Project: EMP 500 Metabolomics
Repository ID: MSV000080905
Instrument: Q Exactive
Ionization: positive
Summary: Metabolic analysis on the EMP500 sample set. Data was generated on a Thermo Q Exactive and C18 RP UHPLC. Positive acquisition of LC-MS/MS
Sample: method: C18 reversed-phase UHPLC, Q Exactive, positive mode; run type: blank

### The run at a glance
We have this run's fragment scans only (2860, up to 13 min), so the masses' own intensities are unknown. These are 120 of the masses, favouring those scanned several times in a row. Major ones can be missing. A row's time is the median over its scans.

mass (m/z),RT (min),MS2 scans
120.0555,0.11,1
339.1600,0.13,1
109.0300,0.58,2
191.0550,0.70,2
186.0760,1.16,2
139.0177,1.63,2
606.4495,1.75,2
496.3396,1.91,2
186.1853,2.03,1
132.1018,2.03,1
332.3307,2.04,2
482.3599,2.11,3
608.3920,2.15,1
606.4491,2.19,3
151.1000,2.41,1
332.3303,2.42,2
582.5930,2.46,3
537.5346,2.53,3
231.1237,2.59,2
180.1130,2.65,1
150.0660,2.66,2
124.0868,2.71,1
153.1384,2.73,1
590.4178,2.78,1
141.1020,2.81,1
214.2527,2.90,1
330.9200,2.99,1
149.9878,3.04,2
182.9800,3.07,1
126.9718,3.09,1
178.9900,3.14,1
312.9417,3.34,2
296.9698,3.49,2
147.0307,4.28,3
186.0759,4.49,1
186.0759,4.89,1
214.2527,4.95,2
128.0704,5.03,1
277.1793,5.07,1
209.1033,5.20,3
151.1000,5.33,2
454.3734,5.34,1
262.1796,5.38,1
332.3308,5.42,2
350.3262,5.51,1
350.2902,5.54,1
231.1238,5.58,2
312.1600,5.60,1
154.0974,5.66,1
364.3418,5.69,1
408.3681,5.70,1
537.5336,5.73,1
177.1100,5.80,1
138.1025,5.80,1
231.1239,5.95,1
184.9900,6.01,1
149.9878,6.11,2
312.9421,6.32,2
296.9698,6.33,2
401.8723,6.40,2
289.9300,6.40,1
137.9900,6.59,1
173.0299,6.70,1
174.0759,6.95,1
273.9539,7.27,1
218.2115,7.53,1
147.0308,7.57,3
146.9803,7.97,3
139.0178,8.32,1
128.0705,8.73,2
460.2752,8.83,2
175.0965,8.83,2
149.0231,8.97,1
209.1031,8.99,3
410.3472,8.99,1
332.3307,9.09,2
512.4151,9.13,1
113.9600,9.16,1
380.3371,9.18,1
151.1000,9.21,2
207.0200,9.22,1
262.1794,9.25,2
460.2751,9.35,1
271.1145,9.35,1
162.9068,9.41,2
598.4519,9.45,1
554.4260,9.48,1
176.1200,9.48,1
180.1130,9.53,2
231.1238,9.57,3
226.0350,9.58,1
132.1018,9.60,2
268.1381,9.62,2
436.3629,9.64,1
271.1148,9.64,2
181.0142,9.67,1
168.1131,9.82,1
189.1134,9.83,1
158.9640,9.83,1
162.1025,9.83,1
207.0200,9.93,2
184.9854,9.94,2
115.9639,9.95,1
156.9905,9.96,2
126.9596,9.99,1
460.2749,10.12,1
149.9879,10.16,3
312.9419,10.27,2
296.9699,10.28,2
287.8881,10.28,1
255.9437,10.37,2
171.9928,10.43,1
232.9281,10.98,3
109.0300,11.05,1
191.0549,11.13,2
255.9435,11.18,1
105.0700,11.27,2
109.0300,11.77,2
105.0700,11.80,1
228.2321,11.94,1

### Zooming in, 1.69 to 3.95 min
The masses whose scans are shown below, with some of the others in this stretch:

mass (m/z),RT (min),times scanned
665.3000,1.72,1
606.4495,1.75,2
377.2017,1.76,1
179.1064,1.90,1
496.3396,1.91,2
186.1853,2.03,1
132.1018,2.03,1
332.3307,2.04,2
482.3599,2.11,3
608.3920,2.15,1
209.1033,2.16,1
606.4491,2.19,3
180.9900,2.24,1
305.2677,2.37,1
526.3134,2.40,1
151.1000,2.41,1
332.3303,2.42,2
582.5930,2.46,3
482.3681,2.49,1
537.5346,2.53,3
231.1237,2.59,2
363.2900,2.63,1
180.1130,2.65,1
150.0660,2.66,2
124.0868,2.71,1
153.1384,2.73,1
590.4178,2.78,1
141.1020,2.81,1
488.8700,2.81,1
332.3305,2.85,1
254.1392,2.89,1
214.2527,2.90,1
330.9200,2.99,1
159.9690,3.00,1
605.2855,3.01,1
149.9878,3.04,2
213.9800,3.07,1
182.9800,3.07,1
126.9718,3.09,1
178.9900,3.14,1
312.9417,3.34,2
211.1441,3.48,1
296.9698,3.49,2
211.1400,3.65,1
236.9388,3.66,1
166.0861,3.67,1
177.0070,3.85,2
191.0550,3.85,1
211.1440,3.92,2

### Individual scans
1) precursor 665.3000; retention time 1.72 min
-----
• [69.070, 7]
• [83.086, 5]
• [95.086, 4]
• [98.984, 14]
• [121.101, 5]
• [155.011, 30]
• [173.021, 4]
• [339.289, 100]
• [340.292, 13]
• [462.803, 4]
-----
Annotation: Small ions: 121.101 C9H13+, 83.086 C6H11+, 69.070 C5H9+. No confident formula. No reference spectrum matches.

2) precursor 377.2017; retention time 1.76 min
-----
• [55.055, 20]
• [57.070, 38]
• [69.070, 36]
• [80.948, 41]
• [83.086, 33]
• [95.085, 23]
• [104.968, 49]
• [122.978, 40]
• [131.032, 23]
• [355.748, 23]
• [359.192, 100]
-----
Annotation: Losses from the precursor: H2O to 359.192. Small ions: 95.085 C7H11+, 83.086 C6H11+, 69.070 C5H9+, 57.070 C4H9+, 55.055 C4H7+. No confident formula. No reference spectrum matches.

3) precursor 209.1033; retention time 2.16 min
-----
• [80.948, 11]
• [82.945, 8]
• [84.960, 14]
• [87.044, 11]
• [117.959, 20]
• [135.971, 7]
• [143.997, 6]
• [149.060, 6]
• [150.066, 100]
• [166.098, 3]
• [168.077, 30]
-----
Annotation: Best ion formula, uncertain: C9H13N4O2+. This ion alone may not settle the call. (p = 0.62).
Annotated peaks:
87.044 = C4H7O2+ loss of C5H6N4
150.066 = C7H8N3O+ loss of C2H5NO
168.077 = C7H10N3O2+ loss of C2H3N

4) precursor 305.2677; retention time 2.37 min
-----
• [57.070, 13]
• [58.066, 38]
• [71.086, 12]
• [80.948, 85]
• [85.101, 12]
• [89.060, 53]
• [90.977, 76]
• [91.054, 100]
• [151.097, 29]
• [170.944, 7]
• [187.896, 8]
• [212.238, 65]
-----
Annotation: Tentatively 2-[2-(2-undecoxyethoxy)ethoxy]ethanol, CCCCCCCCCCCOCCOCCOCCO or a related isomer (C17H36O4, [M+H]+).

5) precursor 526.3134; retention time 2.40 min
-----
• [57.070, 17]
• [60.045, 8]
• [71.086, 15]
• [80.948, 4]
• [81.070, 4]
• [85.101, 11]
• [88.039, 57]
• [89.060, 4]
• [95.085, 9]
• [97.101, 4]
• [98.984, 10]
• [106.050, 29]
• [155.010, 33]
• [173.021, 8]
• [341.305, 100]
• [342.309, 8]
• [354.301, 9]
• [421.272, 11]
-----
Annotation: Tentatively the lipid LPS 18:0 (C24H48NO9P, [M+H]+). (p = 0.69).
Annotated peaks:
57.070 = C4H9+
60.045 = C2H6NO+
71.086 = C5H11+
81.070 = C6H9+
85.101 = C6H13+
88.039 = C3H6NO2+
95.085 = C7H11+
97.101 = C7H13+
98.984 = H4O4P+
106.050 = C3H8NO3+
155.010 = C3H8O5P+
173.021 = C3H10O6P+
341.305 = C21H41O3+ loss of C3H8NO6P
354.301 = C21H40NO3+ loss of C3H9O6P
421.272 = C21H42O6P+ loss of C3H7NO3

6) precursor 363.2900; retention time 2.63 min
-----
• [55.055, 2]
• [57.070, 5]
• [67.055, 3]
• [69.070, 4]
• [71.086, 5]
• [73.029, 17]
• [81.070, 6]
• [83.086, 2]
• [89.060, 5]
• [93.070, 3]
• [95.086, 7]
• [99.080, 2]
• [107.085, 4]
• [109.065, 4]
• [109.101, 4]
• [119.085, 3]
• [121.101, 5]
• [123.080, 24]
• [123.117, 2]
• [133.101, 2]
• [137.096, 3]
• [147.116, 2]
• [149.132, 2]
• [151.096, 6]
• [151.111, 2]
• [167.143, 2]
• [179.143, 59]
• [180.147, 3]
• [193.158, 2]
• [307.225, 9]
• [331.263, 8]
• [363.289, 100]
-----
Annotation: Best ion formula, uncertain: C23H39O3+. (p = 0.58).
Annotated peaks:
57.070 = C4H9+
67.055 = C5H7+
69.070 = C5H9+
71.086 = C5H11+
73.029 = C3H5O2+
81.070 = C6H9+
93.070 = C7H9+
95.086 = C7H11+
99.080 = C6H11O+
107.085 = C8H11+
109.065 = C7H9O+
109.101 = C8H13+
119.085 = C9H11+
121.101 = C9H13+
123.080 = C8H11O+
137.096 = C9H13O+
147.116 = C11H15+
149.132 = C11H17+
151.111 = C10H15O+
179.143 = C12H19O+ loss of C11H20O2
331.263 = C22H35O2+ loss of CH4O
363.289 = C23H39O3+ (precursor)

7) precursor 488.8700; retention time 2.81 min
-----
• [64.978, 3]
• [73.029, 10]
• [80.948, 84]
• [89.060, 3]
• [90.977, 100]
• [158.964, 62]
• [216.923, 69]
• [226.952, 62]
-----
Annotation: Reads as inorganic or metal-containing ion. (p = 0.80)

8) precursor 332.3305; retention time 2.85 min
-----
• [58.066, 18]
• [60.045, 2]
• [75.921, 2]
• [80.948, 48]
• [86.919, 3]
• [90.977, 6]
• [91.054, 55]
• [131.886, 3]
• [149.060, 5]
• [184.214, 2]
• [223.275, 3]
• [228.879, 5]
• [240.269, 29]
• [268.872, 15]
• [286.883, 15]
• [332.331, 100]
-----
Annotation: [M]+ of C23H42N: Benzyl-dimethyl-tetradecylammonium, CCCCCCCCCCCCCC[N+](C)(C)Cc1ccccc1, or an isomer much like it. (p = 0.92). Class: Benzene and substituted derivatives. A better scan would help confirm this.
Annotated peaks:
58.066 = C3H8N+
91.054 = C7H7+
240.269 = C16H34N+ loss of C7H8
332.331 = C23H42N+ (precursor)

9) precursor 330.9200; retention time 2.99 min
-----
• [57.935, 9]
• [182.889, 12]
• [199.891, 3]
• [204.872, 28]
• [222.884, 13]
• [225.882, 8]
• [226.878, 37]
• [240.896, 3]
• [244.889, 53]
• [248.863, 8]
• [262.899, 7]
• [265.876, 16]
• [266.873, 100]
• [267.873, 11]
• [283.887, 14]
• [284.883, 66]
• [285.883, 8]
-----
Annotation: Reads as inorganic or metal-containing ion. (p = 0.80)

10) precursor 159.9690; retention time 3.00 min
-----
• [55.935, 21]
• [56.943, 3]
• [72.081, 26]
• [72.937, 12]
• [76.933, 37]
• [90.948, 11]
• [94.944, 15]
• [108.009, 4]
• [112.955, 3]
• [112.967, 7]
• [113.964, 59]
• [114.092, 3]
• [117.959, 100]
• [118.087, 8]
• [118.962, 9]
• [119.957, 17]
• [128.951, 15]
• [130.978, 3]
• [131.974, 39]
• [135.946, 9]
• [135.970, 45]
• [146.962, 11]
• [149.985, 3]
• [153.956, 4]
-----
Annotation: Reads as inorganic or metal-containing ion. (p = 0.80)

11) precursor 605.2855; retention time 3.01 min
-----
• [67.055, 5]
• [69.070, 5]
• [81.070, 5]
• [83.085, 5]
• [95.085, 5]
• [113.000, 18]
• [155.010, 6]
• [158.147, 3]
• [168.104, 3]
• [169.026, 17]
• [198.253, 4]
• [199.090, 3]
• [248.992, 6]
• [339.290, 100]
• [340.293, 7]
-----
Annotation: Small ions: 83.085 C6H11+, 81.070 C6H9+. No confident formula. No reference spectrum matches.

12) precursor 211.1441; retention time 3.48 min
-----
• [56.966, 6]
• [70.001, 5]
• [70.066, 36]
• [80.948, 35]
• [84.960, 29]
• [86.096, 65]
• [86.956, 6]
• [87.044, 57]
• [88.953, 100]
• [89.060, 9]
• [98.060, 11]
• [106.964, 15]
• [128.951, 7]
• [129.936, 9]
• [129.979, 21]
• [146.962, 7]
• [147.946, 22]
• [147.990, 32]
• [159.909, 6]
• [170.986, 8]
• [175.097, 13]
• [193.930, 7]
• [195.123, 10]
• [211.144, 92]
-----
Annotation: Composition C11H19N2O2+; not identified further. Some main peaks are unassigned, so the spectrum may be mixed.

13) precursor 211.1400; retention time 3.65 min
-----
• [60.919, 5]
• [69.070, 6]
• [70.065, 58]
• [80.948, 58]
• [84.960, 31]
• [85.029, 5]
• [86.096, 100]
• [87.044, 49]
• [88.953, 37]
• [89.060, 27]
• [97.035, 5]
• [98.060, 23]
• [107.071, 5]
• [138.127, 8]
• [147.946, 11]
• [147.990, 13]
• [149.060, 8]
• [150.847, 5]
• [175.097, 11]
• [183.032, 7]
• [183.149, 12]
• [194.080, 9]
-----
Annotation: Small ions: 138.127 C9H16N+, 89.060 C4H9O2+, 87.044 C4H7O2+, 86.096 C5H12N+, 70.065 C4H8N+. Possible markers: 89.060 (polyethylene glycol unit), 86.096 (leucine or isoleucine immonium), 70.065 (proline immonium). No confident formula. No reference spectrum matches.

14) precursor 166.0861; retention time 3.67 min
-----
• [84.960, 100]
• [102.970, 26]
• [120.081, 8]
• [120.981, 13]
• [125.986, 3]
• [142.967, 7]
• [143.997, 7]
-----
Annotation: Composition C9H12NO2+; not identified further. Some main peaks are unassigned, so the spectrum may be mixed.

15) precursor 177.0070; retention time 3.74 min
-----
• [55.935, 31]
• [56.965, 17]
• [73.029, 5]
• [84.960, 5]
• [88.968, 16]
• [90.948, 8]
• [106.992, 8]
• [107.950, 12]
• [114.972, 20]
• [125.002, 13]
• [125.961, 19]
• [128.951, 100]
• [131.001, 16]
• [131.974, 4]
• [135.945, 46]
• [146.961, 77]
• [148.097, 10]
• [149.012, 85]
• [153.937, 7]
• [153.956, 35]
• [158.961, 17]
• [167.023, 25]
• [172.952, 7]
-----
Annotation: Reads as iron adduct ion (FeC2H9N4O2+). (p = 0.91)

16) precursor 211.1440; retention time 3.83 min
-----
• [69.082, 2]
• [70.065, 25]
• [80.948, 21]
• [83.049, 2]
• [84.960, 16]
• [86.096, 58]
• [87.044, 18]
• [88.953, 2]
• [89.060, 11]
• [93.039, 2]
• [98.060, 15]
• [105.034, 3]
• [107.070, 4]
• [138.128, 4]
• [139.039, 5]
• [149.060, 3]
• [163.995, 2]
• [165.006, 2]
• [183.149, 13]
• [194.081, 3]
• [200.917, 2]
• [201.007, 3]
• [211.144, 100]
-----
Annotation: Tentatively Cyclo(proline-leucine), CC(C)CC1NC(=O)C2CCCN2C1=O or a related isomer (C11H18N2O2, [M+H]+). (p = 0.52). Class: Carboxylic acids and derivatives.
Annotated peaks:
70.065 = C4H8N+ loss of C7H11NO2
86.096 = C5H12N+ loss of C6H7NO2
87.044 = C4H7O2+ loss of C7H12N2
98.060 = C5H8NO+ loss of C6H11NO
105.034 = C7H5O+
138.128 = C9H16N+ loss of C2H3NO2
183.149 = C10H19N2O+ loss of CO
211.144 = C11H19N2O2+ (precursor)
Possible structures for C11H18N2O2 [M+H]+ (probability):
Cyclo(proline-leucine), CC(C)CC1NC(=O)C2CCCN2C1=O: 0.25
not listed: 0.75

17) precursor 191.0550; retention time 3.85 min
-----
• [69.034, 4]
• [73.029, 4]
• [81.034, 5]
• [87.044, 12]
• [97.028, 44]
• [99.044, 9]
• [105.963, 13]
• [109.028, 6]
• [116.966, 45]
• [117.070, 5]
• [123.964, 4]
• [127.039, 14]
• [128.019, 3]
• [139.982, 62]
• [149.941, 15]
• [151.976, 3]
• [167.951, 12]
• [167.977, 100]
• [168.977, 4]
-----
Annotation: Best ion formula, uncertain: C7H11O6+. The call may need more than this one scan. Some main peaks are unassigned, so the spectrum may be mixed.

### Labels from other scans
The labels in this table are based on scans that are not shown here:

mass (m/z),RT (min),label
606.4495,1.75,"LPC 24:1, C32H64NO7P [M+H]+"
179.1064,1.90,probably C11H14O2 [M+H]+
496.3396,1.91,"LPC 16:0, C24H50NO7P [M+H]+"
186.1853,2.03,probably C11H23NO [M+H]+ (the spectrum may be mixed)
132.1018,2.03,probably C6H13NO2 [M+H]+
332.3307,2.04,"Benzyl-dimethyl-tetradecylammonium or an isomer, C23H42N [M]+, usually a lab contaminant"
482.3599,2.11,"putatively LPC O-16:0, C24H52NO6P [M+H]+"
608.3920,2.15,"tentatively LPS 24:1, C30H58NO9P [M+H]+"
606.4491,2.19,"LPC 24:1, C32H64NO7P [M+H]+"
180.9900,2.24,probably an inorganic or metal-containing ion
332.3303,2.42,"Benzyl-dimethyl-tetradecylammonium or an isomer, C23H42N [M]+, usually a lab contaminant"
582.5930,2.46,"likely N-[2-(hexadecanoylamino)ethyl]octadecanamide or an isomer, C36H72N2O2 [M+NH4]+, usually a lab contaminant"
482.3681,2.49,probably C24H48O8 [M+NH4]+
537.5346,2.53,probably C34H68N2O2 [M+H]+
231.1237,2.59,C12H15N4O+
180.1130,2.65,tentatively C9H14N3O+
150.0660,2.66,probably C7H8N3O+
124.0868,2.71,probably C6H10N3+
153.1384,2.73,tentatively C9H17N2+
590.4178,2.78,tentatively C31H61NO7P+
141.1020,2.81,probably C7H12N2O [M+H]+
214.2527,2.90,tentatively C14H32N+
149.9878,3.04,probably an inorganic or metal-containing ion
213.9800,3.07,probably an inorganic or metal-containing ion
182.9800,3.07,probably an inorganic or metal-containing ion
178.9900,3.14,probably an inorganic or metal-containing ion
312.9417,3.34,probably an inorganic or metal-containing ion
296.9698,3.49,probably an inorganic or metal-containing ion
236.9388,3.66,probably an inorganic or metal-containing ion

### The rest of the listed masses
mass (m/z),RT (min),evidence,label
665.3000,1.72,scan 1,unassigned
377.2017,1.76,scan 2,unassigned
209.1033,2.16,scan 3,tentatively C9H13N4O2+
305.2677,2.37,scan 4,"tentatively 2-[2-(2-undecoxyethoxy)ethoxy]ethanol or an isomer, C17H36O4 [M+H]+, usually a lab contaminant"
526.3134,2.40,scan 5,"tentatively LPS 18:0, C24H48NO9P [M+H]+"
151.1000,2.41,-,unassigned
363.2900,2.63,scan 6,tentatively C23H39O3+
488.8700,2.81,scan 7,probably an inorganic or metal-containing ion
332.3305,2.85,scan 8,"likely Benzyl-dimethyl-tetradecylammonium or an isomer, C23H42N [M]+, usually a lab contaminant"
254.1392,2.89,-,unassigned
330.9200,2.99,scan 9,probably an inorganic or metal-containing ion
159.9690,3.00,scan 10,probably an inorganic or metal-containing ion
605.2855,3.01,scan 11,unassigned
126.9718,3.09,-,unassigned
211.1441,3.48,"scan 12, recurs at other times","probably C11H19N2O2+ (the spectrum may be mixed) (perhaps background, or a peak's tail)"
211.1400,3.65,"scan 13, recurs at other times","unassigned (perhaps background, or a peak's tail)"
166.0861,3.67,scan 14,probably C9H12NO2+ (the spectrum may be mixed)
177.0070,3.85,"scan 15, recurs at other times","probably an iron adduct ion (perhaps background, or a peak's tail)"
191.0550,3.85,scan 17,tentatively C7H11O6+ (the spectrum may be mixed)
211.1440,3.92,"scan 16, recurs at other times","tentatively Cyclo(proline-leucine) or an isomer, C11H18N2O2 [M+H]+ (perhaps background, or a peak's tail)"